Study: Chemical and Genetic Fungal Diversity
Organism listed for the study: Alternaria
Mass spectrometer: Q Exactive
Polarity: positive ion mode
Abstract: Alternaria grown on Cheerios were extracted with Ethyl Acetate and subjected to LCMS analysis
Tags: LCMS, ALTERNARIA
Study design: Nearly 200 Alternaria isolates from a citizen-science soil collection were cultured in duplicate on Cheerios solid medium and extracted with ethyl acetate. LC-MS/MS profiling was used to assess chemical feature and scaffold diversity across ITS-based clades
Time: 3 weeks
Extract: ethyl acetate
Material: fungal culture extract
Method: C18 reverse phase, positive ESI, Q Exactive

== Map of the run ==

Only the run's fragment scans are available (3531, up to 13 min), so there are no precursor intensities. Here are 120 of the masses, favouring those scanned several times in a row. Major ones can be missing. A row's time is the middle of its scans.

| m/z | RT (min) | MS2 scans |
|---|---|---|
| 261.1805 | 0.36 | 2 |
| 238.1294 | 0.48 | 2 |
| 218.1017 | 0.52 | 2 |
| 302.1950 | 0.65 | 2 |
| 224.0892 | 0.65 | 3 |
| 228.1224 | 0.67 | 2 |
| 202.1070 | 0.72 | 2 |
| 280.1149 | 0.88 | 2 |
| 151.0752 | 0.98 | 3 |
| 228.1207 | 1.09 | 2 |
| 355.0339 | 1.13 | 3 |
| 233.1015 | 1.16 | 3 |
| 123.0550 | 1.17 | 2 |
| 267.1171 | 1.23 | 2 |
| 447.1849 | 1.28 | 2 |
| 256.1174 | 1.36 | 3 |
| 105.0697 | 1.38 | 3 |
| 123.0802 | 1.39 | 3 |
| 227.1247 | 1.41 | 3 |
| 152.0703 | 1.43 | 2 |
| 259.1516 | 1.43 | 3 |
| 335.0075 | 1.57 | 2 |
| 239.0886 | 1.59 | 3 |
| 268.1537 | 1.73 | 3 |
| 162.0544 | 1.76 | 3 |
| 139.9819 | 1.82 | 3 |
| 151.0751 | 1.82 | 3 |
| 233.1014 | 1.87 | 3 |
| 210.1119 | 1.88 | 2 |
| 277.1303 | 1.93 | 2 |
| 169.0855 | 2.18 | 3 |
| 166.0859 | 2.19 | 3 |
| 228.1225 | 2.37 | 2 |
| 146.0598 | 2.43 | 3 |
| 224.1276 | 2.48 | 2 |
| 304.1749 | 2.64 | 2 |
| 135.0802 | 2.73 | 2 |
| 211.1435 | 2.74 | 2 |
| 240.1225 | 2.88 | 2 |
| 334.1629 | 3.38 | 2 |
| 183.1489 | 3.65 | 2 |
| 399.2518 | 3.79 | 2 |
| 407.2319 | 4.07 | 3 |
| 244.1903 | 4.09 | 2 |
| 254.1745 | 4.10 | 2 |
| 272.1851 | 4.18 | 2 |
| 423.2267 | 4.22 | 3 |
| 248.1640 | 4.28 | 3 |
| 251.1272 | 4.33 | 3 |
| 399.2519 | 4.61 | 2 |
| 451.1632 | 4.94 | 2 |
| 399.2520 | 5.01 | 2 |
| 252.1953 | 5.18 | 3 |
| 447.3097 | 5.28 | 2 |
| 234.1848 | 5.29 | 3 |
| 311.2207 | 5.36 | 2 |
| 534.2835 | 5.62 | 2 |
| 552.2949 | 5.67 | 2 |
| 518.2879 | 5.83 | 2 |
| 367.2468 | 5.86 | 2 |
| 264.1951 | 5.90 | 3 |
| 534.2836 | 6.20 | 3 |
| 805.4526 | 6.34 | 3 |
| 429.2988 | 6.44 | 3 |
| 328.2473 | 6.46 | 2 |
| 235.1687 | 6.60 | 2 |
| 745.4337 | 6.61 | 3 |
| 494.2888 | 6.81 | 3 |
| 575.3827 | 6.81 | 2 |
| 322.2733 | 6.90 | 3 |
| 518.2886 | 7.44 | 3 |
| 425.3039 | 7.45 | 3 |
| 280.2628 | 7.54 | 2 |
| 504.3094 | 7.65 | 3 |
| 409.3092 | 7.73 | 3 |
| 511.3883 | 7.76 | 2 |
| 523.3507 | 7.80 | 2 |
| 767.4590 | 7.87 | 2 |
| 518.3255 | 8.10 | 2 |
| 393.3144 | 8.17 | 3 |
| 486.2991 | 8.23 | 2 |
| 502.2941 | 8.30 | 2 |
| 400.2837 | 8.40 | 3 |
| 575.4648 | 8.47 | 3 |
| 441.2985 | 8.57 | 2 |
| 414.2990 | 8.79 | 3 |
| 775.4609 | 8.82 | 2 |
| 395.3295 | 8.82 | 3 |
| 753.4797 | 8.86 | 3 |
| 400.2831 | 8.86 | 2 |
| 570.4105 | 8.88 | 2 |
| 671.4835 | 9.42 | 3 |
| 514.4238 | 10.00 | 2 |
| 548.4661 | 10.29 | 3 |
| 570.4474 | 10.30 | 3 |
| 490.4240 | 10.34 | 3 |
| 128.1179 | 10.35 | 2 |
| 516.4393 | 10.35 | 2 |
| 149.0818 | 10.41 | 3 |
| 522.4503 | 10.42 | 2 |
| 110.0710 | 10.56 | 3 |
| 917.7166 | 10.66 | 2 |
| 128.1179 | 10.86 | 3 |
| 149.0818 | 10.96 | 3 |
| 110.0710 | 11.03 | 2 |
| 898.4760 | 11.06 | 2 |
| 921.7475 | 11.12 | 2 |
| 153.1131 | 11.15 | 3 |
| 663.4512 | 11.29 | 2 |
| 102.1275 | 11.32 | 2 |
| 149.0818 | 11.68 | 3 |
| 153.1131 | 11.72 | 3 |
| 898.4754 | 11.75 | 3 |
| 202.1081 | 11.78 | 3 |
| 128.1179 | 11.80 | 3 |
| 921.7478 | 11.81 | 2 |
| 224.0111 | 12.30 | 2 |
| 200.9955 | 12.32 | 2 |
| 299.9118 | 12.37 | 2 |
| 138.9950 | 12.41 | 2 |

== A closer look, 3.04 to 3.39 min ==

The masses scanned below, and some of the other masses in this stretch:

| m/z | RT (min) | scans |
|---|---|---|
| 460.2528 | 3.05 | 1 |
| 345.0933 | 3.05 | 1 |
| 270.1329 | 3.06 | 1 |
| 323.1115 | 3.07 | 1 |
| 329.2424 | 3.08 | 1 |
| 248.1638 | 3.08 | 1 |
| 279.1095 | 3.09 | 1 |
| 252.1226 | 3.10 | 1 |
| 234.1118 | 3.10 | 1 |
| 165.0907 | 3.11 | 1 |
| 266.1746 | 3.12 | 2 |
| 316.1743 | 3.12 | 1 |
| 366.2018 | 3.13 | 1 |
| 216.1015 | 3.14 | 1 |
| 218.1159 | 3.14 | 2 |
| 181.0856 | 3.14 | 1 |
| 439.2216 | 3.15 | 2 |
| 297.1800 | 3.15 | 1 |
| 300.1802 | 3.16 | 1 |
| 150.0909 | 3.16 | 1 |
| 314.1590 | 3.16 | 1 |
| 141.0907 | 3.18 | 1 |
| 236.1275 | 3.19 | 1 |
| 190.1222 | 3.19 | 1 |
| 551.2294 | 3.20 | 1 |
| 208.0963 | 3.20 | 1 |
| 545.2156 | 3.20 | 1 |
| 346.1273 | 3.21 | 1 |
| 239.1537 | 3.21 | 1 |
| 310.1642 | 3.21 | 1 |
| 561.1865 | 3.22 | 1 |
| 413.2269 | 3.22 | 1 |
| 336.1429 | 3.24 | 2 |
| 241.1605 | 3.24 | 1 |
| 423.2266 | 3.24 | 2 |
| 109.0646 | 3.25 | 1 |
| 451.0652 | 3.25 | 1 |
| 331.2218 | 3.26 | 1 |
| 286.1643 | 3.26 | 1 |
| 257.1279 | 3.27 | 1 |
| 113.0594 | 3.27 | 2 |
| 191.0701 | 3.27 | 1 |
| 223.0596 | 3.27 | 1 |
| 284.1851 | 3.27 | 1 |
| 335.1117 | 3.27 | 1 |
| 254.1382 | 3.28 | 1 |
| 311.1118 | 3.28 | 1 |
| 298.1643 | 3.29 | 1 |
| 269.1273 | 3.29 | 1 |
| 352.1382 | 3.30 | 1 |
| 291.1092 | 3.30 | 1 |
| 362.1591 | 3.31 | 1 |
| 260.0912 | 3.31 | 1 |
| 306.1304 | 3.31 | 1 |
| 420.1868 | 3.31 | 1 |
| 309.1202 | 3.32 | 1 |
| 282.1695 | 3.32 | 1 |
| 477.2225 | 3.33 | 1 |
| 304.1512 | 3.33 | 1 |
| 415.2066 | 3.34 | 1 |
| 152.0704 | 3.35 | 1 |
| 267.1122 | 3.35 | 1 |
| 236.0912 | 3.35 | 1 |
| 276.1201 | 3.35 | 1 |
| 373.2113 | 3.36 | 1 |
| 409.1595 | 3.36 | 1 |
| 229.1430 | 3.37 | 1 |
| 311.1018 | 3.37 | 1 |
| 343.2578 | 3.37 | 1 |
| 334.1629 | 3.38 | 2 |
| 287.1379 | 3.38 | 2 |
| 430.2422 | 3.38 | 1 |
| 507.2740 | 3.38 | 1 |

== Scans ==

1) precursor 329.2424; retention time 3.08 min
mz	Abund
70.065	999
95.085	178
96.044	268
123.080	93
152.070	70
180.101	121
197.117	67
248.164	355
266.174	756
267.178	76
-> C17H33N2O4+; most likely C17H29NO4 as [M+NH4]+. No structure assigned. Confidence 0.76.
Peak formulas, by exact mass: m/z 70.065 C4H8N+; m/z 95.085 C7H11+; m/z 96.044 C5H6NO+; m/z 123.080 C8H11O+; m/z 152.070 C8H10NO2+; m/z 180.101 C10H14NO2+; m/z 197.117 C11H17O3+; m/z 248.164 C15H22NO2+; m/z 266.174 C15H24NO3+

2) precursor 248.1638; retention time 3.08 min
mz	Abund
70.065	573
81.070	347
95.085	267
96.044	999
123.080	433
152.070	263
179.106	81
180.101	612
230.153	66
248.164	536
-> Composition C15H22NO2+; not identified further. Confidence 1.00. Likely class: Organooxygen compounds.
Peak formulas, by exact mass: m/z 70.065 C4H8N+; m/z 81.070 C6H9+; m/z 95.085 C7H11+; m/z 96.044 C5H6NO+; m/z 123.080 C8H11O+; m/z 152.070 C8H10NO2+ (C7H12 lost); m/z 179.106 C11H15O2+ (C4H7N lost); m/z 180.101 C10H14NO2+ (C5H8 lost); m/z 230.153 C15H20NO+ (H2O lost); m/z 248.164 C15H22NO2+ (precursor)

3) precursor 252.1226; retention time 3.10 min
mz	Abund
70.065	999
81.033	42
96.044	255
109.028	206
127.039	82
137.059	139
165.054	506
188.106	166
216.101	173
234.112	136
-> C13H18NO4+; most likely C13H17NO4 as [M+H]+. No structure assigned. Confidence 0.76.
Peak formulas, by exact mass: m/z 70.065 C4H8N+; m/z 81.033 C5H5O+; m/z 96.044 C5H6NO+; m/z 109.028 C6H5O2+; m/z 127.039 C6H7O3+; m/z 137.059 C8H9O2+; m/z 165.054 C9H9O3+ (C4H9NO lost); m/z 188.106 C12H14NO+ (CH2O2 + H2O lost); m/z 216.101 C13H14NO2+ (2 H2O lost); m/z 234.112 C13H16NO3+ (H2O lost)

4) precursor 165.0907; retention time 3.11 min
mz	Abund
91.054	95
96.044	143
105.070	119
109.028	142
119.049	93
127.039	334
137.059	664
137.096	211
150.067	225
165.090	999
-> Composition C10H13O2+; not identified further. Confidence 0.99.
Peak formulas, by exact mass: m/z 91.054 C7H7+ (C3H6O2 lost); m/z 105.070 C8H9+ (C2H4O2 lost); m/z 109.028 C6H5O2+ (C4H8 lost); m/z 119.049 C8H7O+ (C2H6O lost); m/z 137.059 C8H9O2+ (C2H4 lost); m/z 137.096 C9H13O+ (CO lost); m/z 150.067 C9H10O2+•; m/z 165.090 C10H13O2+ (precursor)

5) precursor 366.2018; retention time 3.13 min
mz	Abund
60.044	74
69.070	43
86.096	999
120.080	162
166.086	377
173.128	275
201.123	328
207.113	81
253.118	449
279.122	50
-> C18H28N3O5+; most likely C18H27N3O5 as [M+H]+. No structure assigned. Confidence 0.97. Likely class: Polypeptides.
Peak formulas, by exact mass: m/z 60.044 C2H6NO+; m/z 69.070 C5H9+; m/z 86.096 C5H12N+; m/z 120.080 C8H10N+; m/z 166.086 C9H12NO2+; m/z 173.128 C8H17N2O2+; m/z 201.123 C9H17N2O3+; m/z 207.113 C11H15N2O2+; m/z 253.118 C12H17N2O4+; m/z 279.122 C15H19O5+ (C3H9N3 lost)
Chance of each structure for C18H27N3O5 [M+H]+: Ile-Ser-Phe, CCC(C)C(N)C(=O)NC(CO)C(=O)NC(Cc1ccccc1)C(=O)O (0.50); Leu-Ser-Phe, CC(C)CC(N)C(=O)NC(CO)C(=O)NC(Cc1ccccc1)C(=O)O (0.12); something else (0.38)

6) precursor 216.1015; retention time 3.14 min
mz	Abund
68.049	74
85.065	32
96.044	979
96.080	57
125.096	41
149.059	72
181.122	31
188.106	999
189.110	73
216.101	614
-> Appears at about the same time as scan 3, and together they fit one molecule, C13H17NO4, as [M+H]+ there and [M+H-2H2O]+ here. That would make the ion C13H14NO2+.
Peak formulas, by exact mass: m/z 68.049 C4H6N+; m/z 96.044 C5H6NO+; m/z 96.080 C6H10N+; m/z 149.059 C9H9O2+ (C4H5N lost); m/z 188.106 C12H14NO+ (CO lost); m/z 216.101 C13H14NO2+ (precursor)

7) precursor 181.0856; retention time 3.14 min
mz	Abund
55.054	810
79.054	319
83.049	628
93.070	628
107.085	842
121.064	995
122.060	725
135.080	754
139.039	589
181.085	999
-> C10H13O3+ fits the precursor's mass; [M+H]+ of C10H12O3. Structure not assigned.
Peak formulas, by exact mass: m/z 55.054 C4H7+; m/z 79.054 C6H7+; m/z 83.049 C5H7O+ (C5H6O2 lost); m/z 93.070 C7H9+ (C3H4O3 lost); m/z 107.085 C8H11+ (C2H2O3 lost); m/z 121.064 C8H9O+ (C2H4O2 lost); m/z 135.080 C9H11O+ (CH2O2 lost); m/z 139.039 C7H7O3+ (C3H6 lost); m/z 181.085 C10H13O3+ (precursor)

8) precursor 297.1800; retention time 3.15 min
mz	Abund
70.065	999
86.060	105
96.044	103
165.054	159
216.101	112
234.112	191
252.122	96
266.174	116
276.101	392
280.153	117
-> C15H25N2O4+; most likely C15H21NO4 as [M+NH4]+. No structure assigned. Confidence 0.95.
Peak formulas, by exact mass: m/z 70.065 C4H8N+; m/z 86.060 C4H8NO+; m/z 96.044 C5H6NO+; m/z 165.054 C9H9O3+; m/z 216.101 C13H14NO2+; m/z 234.112 C13H16NO3+; m/z 252.122 C13H18NO4+ (C2H7N lost); m/z 280.153 C15H22NO4+ (NH3 lost)

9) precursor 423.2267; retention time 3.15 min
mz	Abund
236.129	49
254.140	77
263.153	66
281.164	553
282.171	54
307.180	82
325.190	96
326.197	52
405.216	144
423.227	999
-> C25H31N2O4+; most likely C25H30N2O4 as [M+H]+. No structure assigned. Confidence 0.95.
Peak formulas, by exact mass: m/z 254.140 C16H18N2O+•; m/z 263.153 C18H19N2+; m/z 281.164 C18H21N2O+; m/z 307.180 C20H23N2O+; m/z 325.190 C20H25N2O2+ (C5H6O2 lost); m/z 405.216 C25H29N2O3+ (H2O lost); m/z 423.227 C25H31N2O4+ (precursor)

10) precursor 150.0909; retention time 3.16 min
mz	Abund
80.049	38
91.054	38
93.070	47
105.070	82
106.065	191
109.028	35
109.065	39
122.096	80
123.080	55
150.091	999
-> Composition C9H12NO+; not identified further. Confidence 0.99.
Peak formulas, by exact mass: m/z 80.049 C5H6N+ (C4H6O lost); m/z 91.054 C7H7+ (C2H5NO lost); m/z 93.070 C7H9+ (C2H3NO lost); m/z 105.070 C8H9+ (CH3NO lost); m/z 106.065 C7H8N+ (C2H4O lost); m/z 109.065 C7H9O+ (C2H3N lost); m/z 122.096 C8H12N+ (CO lost); m/z 123.080 C8H11O+ (HCN lost); m/z 150.091 C9H12NO+ (precursor)

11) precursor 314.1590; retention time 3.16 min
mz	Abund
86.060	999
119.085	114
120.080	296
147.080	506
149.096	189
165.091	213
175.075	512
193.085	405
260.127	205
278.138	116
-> C15H24NO6+; most likely C15H23NO6 as [M+H]+. No structure assigned. Confidence 0.94.
Peak formulas, by exact mass: m/z 86.060 C4H8NO+; m/z 119.085 C9H11+; m/z 120.080 C8H10N+; m/z 147.080 C10H11O+; m/z 149.096 C10H13O+; m/z 165.091 C10H13O2+; m/z 193.085 C11H13O3+; m/z 260.127 C15H18NO3+ (3 H2O lost); m/z 278.138 C15H20NO4+ (2 H2O lost)

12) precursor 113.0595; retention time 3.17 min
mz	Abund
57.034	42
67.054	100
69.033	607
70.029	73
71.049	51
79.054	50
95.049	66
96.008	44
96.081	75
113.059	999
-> Composition C6H9O2+; not identified further. Confidence 1.00.
Peak formulas, by exact mass: m/z 57.034 C3H5O+ (C3H4O lost); m/z 67.054 C5H7+ (CH2O2 lost); m/z 69.033 C4H5O+ (C2H4O lost); m/z 71.049 C4H7O+ (C2H2O lost); m/z 95.049 C6H7O+ (H2O lost); m/z 113.059 C6H9O2+ (precursor)
Chance of each structure for C6H10O3 [M+H-H2O]+: (Hydroxyethyl)methacrylate, C=C(C)C(=O)OCCO (0.39); something else (0.61)

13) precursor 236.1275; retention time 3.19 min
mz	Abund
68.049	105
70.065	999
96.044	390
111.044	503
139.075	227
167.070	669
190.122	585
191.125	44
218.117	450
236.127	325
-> Composition C13H18NO3+; not identified further. Confidence 0.99.
Peak formulas, by exact mass: m/z 68.049 C4H6N+; m/z 70.065 C4H8N+; m/z 96.044 C5H6NO+; m/z 111.044 C6H7O2+; m/z 139.075 C8H11O2+ (C5H7NO lost); m/z 167.070 C9H11O3+ (C4H7N lost); m/z 190.122 C12H16NO+ (CH2O2 lost); m/z 218.117 C13H16NO2+ (H2O lost); m/z 236.127 C13H18NO3+ (precursor)

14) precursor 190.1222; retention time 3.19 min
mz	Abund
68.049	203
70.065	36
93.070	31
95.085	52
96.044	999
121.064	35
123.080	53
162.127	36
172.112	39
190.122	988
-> Composition C12H16NO+; not identified further. Confidence 0.99.
Peak formulas, by exact mass: m/z 68.049 C4H6N+; m/z 95.085 C7H11+ (C5H5NO lost); m/z 96.044 C5H6NO+ (C7H10 lost); m/z 123.080 C8H11O+ (C4H5N lost); m/z 190.122 C12H16NO+ (precursor)

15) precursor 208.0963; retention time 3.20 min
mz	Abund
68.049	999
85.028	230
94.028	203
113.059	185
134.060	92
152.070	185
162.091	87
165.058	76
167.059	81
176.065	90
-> Composition C11H14NO3+; not identified further. Confidence 0.98.
Peak formulas, by exact mass: m/z 68.049 C4H6N+; m/z 85.028 C4H5O2+; m/z 94.028 C5H4NO+; m/z 113.059 C6H9O2+ (C5H5NO lost); m/z 134.060 C8H8NO+ (C3H6O2 lost); m/z 152.070 C8H10NO2+ (C3H4O lost); m/z 162.091 C10H12NO+ (CH2O2 lost)

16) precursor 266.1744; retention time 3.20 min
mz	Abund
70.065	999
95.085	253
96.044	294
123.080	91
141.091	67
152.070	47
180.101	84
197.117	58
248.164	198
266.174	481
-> Composition C15H24NO3+; not identified further. Confidence 0.99. Likely class: Organooxygen compounds.
Peak formulas, by exact mass: m/z 70.065 C4H8N+; m/z 95.085 C7H11+; m/z 96.044 C5H6NO+; m/z 123.080 C8H11O+; m/z 141.091 C8H13O2+; m/z 152.070 C8H10NO2+; m/z 180.101 C10H14NO2+ (C5H10O lost); m/z 197.117 C11H17O3+ (C4H7N lost); m/z 248.164 C15H22NO2+ (H2O lost); m/z 266.174 C15H24NO3+ (precursor)

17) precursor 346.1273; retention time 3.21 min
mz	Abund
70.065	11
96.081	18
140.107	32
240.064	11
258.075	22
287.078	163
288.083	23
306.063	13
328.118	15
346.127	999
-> Best ion formula, uncertain: C18H20NO6+. Confidence 0.71.
Peak formulas, by exact mass: m/z 70.065 C4H8N+; m/z 96.081 C6H10N+; m/z 140.107 C8H14NO+; m/z 240.064 C14H10NO3+; m/z 258.075 C14H12NO4+ (C4H8O2 lost); m/z 287.078 C15H13NO5+•; m/z 328.118 C18H18NO5+ (H2O lost); m/z 346.127 C18H20NO6+ (precursor)

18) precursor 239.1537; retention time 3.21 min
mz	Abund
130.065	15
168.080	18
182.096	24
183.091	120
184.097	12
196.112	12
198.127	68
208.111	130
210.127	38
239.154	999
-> Composition C16H19N2+; not identified further. Confidence 1.00. Likely class: Ergoline and derivatives.
Peak formulas, by exact mass: m/z 130.065 C9H8N+; m/z 168.080 C12H10N+ (C4H9N lost); m/z 182.096 C13H12N+ (C3H7N lost); m/z 183.091 C12H11N2+ (C4H8 lost); m/z 196.112 C14H14N+ (C2H5N lost); m/z 198.127 C14H16N+ (C2H3N lost); m/z 208.111 C15H14N+ (CH5N lost); m/z 210.127 C15H16N+ (CH3N lost); m/z 239.154 C16H19N2+ (precursor)

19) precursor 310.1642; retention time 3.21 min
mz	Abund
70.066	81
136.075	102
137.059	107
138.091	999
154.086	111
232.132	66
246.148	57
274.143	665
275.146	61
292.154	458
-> Composition C16H24NO5+; not identified further. Confidence 1.00.
Peak formulas, by exact mass: m/z 70.066 C4H8N+; m/z 136.075 C8H10NO+; m/z 137.059 C8H9O2+; m/z 138.091 C8H12NO+; m/z 154.086 C8H12NO2+; m/z 232.132 C14H18NO2+ (C2H6O3 lost); m/z 246.148 C15H20NO2+ (CH2O2 + H2O lost); m/z 274.143 C16H20NO3+ (2 H2O lost); m/z 292.154 C16H22NO4+ (H2O lost)

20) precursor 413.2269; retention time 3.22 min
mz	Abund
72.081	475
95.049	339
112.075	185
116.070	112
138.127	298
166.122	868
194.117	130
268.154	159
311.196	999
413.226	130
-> C20H33N2O7+; most likely C20H32N2O7 as [M+H]+. No structure assigned. Confidence 0.78.
Peak formulas, by exact mass: m/z 72.081 C4H10N+; m/z 95.049 C6H7O+; m/z 112.075 C6H10NO+; m/z 116.070 C5H10NO2+; m/z 138.127 C9H16N+; m/z 166.122 C10H16NO+; m/z 194.117 C11H16NO2+; m/z 268.154 C14H22NO4+; m/z 311.196 C16H27N2O4+; m/z 413.226 C20H33N2O7+ (precursor)

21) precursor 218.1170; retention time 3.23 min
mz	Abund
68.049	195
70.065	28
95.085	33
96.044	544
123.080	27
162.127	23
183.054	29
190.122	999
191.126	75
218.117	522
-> Composition C13H16NO2+; not identified further. Confidence 1.00.
Peak formulas, by exact mass: m/z 68.049 C4H6N+; m/z 96.044 C5H6NO+; m/z 190.122 C12H16NO+ (CO lost); m/z 218.117 C13H16NO2+ (precursor)

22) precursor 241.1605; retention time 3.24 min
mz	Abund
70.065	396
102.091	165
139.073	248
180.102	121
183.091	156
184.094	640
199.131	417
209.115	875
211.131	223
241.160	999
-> Formula: undetermined. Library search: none.

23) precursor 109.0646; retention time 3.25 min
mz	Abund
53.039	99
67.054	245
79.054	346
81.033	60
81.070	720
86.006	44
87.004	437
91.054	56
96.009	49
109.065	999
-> Composition C7H9O+; not identified further. Confidence 1.00.
Peak formulas, by exact mass: m/z 53.039 C4H5+ (C3H4O lost); m/z 67.054 C5H7+ (C2H2O lost); m/z 79.054 C6H7+ (CH2O lost); m/z 81.033 C5H5O+ (C2H4 lost); m/z 81.070 C6H9+ (CO lost); m/z 91.054 C7H7+ (H2O lost); m/z 109.065 C7H9O+ (precursor)

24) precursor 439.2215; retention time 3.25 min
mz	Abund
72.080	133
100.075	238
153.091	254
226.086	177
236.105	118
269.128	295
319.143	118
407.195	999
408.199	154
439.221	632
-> C25H31N2O5+; most likely C25H30N2O5 as [M+H]+. No structure assigned. Confidence 0.90.
Peak formulas, by exact mass: m/z 72.080 C4H10N+; m/z 100.075 C5H10NO+; m/z 153.091 C9H13O2+; m/z 226.086 C14H12NO2+; m/z 269.128 C16H17N2O2+; m/z 319.143 C20H19N2O2+; m/z 407.195 C24H27N2O4+ (CH4O lost); m/z 439.221 C25H31N2O5+ (precursor)

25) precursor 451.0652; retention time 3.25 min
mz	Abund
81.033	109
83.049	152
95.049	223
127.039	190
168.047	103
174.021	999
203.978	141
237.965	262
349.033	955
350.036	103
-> By mass alone: 127.039 C6H7O3+, 95.049 C6H7O+, 83.049 C5H7O+, 81.033 C5H5O+. Formula: undetermined. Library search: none.

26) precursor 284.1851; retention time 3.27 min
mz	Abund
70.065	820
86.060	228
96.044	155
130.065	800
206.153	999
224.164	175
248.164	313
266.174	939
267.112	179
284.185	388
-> Composition C15H26NO4+; not identified further. Confidence 1.00.
Peak formulas, by exact mass: m/z 70.065 C4H8N+; m/z 86.060 C4H8NO+; m/z 96.044 C5H6NO+; m/z 130.065 C9H8N+; m/z 206.153 C13H20NO+ (C2H6O3 lost); m/z 224.164 C13H22NO2+ (C2H4O2 lost); m/z 248.164 C15H22NO2+ (2 H2O lost); m/z 266.174 C15H24NO3+ (H2O lost); m/z 284.185 C15H26NO4+ (precursor)

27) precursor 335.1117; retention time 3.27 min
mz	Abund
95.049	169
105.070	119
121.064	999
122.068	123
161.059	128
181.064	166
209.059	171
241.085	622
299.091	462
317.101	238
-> Best ion formula, uncertain: C17H19O7+. Confidence 0.81.
Peak formulas, by exact mass: m/z 95.049 C6H7O+; m/z 105.070 C8H9+; m/z 121.064 C8H9O+; m/z 161.059 C10H9O2+; m/z 181.064 C13H9O+; m/z 209.059 C14H9O2+; m/z 241.085 C15H13O3+ (C2H6O4 lost); m/z 299.091 C17H15O5+ (2 H2O lost); m/z 317.101 C17H17O6+ (H2O lost)

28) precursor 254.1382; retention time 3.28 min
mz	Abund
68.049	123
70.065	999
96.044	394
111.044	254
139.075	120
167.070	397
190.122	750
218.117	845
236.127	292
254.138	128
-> Composition C13H20NO4+; not identified further. Confidence 1.00.
Peak formulas, by exact mass: m/z 68.049 C4H6N+; m/z 70.065 C4H8N+; m/z 96.044 C5H6NO+; m/z 111.044 C6H7O2+; m/z 139.075 C8H11O2+; m/z 167.070 C9H11O3+ (C4H9NO lost); m/z 190.122 C12H16NO+ (CH2O2 + H2O lost); m/z 218.117 C13H16NO2+ (2 H2O lost); m/z 236.127 C13H18NO3+ (H2O lost); m/z 254.138 C13H20NO4+ (precursor)

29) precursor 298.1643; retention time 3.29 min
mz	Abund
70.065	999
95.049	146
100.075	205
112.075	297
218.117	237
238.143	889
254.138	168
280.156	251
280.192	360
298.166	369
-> Composition C15H24NO5+; not identified further. Confidence 0.97.
Peak formulas, by exact mass: m/z 70.065 C4H8N+; m/z 95.049 C6H7O+; m/z 100.075 C5H10NO+; m/z 112.075 C6H10NO+; m/z 218.117 C13H16NO2+; m/z 238.143 C13H20NO3+ (C2H4O2 lost); m/z 254.138 C13H20NO4+ (C2H4O lost); m/z 298.166 C15H24NO5+ (precursor)

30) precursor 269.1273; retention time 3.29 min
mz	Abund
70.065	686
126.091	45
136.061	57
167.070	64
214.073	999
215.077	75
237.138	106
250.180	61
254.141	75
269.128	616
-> Composition C16H17N2O2+; not identified further. This ion alone may not settle the call. Confidence 0.93.
Peak formulas, by exact mass: m/z 70.065 C4H8N+; m/z 126.091 C7H12NO+; m/z 214.073 C12H10N2O2+•; m/z 269.128 C16H17N2O2+ (precursor)

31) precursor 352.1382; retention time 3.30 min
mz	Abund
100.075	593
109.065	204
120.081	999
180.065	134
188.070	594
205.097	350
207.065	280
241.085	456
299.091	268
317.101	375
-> Composition C17H22NO7+; not identified further. Confidence 0.97.
Peak formulas, by exact mass: m/z 109.065 C7H9O+; m/z 180.065 C9H10NO3+; m/z 188.070 C11H10NO2+; m/z 207.065 C11H11O4+; m/z 241.085 C15H13O3+; m/z 299.091 C17H15O5+ (2 H2O + NH3 lost); m/z 317.101 C17H17O6+ (H2O + NH3 lost)

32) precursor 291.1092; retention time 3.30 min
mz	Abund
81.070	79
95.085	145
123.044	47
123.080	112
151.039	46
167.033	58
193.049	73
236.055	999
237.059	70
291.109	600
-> Best ion formula, uncertain: C16H16N2NaO2+. Confidence 0.68.
Peak formulas, by exact mass: m/z 81.070 C6H9+; m/z 95.085 C7H11+; m/z 123.044 C7H7O2+; m/z 123.080 C8H11O+; m/z 236.055 C12H9N2NaO2+•; m/z 291.109 C16H16N2NaO2+ (precursor)
Chance of each structure for C16H16N2O2 [M+Na]+: N,N'-Diacetylbenzidine, CC(=O)Nc1ccc(-c2ccc(NC(C)=O)cc2)cc1 (0.33); 2-cyclobutyloxy-4-pyridin-3-ylbenzamide, NC(=O)c1ccc(-c2cccnc2)cc1OC1CCC1 (0.05); N-[(E)-(4-methoxyphenyl)methylideneamino]-2-phenylacetamide, COc1ccc(C=NNC(=O)Cc2ccccc2)cc1 (0.04); something else (0.58)

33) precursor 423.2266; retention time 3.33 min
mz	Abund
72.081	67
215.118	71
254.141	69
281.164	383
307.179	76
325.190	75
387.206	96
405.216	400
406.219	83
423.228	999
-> C25H31N2O4+; most likely C25H30N2O4 as [M+H]+. No structure assigned. Confidence 0.95.
Peak formulas, by exact mass: m/z 72.081 C4H10N+; m/z 215.118 C13H15N2O+; m/z 254.141 C16H18N2O+•; m/z 281.164 C18H21N2O+; m/z 307.179 C20H23N2O+; m/z 325.190 C20H25N2O2+ (C5H6O2 lost); m/z 387.206 C25H27N2O2+ (2 H2O lost); m/z 405.216 C25H29N2O3+ (H2O lost); m/z 423.228 C25H31N2O4+ (precursor)

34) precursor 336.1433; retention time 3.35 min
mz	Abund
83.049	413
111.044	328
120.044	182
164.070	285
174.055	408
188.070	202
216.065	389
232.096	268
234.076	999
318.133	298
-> Composition C17H22NO6+; not identified further. Confidence 1.00.
Peak formulas, by exact mass: m/z 83.049 C5H7O+; m/z 111.044 C6H7O2+; m/z 120.044 C7H6NO+; m/z 164.070 C9H10NO2+; m/z 174.055 C10H8NO2+; m/z 188.070 C11H10NO2+; m/z 216.065 C12H10NO3+; m/z 232.096 C13H14NO3+; m/z 234.076 C12H12NO4+; m/z 318.133 C17H20NO5+ (H2O lost)

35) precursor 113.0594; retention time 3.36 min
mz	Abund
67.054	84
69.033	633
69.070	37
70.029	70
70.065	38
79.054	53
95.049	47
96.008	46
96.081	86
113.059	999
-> Composition C6H9O2+; not identified further. Confidence 1.00.
Peak formulas, by exact mass: m/z 67.054 C5H7+ (CH2O2 lost); m/z 69.033 C4H5O+ (C2H4O lost); m/z 69.070 C5H9+ (CO2 lost); m/z 95.049 C6H7O+ (H2O lost); m/z 113.059 C6H9O2+ (precursor)
Chance of each structure for C6H10O3 [M+H-H2O]+: (Hydroxyethyl)methacrylate, C=C(C)C(=O)OCCO (0.39); something else (0.61)

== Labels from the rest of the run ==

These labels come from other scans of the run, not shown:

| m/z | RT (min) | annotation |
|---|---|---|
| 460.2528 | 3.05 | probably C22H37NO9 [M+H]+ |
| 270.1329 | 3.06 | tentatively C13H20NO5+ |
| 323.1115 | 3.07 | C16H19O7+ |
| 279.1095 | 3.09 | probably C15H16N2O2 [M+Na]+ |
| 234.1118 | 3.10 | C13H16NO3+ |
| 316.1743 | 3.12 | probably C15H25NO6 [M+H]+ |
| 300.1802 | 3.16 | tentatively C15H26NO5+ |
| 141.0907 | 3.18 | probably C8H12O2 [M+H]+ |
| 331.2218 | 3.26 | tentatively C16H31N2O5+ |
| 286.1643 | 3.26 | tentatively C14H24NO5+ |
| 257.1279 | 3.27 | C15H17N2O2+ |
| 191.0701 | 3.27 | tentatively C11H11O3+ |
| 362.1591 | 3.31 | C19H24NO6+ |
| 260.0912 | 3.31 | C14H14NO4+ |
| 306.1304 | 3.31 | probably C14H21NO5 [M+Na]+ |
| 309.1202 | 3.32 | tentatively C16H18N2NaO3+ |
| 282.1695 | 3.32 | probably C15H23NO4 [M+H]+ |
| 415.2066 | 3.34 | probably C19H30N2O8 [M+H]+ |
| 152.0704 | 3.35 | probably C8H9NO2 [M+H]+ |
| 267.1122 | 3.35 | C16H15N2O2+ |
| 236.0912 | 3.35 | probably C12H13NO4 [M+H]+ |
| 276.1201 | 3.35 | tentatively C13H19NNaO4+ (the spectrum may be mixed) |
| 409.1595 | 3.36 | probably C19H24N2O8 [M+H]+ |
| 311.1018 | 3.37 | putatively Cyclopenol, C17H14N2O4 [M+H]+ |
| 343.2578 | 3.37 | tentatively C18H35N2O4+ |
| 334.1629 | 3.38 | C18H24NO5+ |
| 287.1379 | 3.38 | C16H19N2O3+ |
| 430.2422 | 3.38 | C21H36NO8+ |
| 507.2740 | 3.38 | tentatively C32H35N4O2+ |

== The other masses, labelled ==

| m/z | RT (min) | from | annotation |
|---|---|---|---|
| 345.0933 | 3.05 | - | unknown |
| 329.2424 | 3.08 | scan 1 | probably C17H29NO4 [M+NH4]+ |
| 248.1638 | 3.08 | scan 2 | C15H22NO2+ |
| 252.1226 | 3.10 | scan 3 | probably C13H17NO4 [M+H]+ |
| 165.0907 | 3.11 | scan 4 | C10H13O2+ |
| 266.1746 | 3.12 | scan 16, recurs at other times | C15H24NO3+ (perhaps background, or a peak's tail) |
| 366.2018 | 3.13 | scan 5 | probably C18H27N3O5 [M+H]+ |
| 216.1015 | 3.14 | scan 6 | C13H14NO2+ |
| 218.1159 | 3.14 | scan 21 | C13H16NO2+ |
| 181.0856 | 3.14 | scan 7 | probably C10H12O3 [M+H]+ |
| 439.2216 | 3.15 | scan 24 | probably C25H30N2O5 [M+H]+ |
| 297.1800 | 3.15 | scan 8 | probably C15H21NO4 [M+NH4]+ |
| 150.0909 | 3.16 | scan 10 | C9H12NO+ |
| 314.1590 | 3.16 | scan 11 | probably C15H23NO6 [M+H]+ |
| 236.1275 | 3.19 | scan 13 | C13H18NO3+ |
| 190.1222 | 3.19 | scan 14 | C12H16NO+ |
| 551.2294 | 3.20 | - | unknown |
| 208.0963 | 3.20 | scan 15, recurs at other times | C11H14NO3+ (perhaps background, or a peak's tail) |
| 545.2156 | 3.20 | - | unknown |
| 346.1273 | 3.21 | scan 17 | tentatively C18H20NO6+ |
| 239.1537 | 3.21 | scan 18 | C16H19N2+ |
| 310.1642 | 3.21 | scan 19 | C16H24NO5+ |
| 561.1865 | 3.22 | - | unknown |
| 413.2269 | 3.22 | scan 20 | probably C20H32N2O7 [M+H]+ |
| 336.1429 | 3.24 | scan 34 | C17H22NO6+ |
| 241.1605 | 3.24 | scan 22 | unknown |
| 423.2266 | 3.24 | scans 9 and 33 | probably C25H30N2O4 [M+H]+ |
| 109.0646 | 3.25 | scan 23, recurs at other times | C7H9O+ (perhaps background, or a peak's tail) |
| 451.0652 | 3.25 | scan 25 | unknown |
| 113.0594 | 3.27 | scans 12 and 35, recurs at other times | C6H9O2+ (perhaps background, or a peak's tail) |
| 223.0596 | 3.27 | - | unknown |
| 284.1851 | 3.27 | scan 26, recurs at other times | C15H26NO4+ (perhaps background, or a peak's tail) |
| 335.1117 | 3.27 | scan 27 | tentatively C17H19O7+ |
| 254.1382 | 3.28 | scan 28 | C13H20NO4+ |
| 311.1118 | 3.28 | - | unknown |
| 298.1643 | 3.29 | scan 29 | C15H24NO5+ |
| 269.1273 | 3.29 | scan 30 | probably C16H17N2O2+ |
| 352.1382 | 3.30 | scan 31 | C17H22NO7+ |
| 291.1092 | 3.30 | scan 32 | tentatively C16H16N2NaO2+ |
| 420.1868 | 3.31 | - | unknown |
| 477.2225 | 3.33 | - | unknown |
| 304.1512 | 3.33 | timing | probably [M+Na]+ of the molecule that gives 282.1695 (C15H23NO4) |
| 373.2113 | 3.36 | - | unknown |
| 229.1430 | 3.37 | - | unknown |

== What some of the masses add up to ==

- At 3.32 min, 2 masses probably come from one molecule, C15H23NO4: 282.1695 [M+H]+ and 304.1512 [M+Na]+.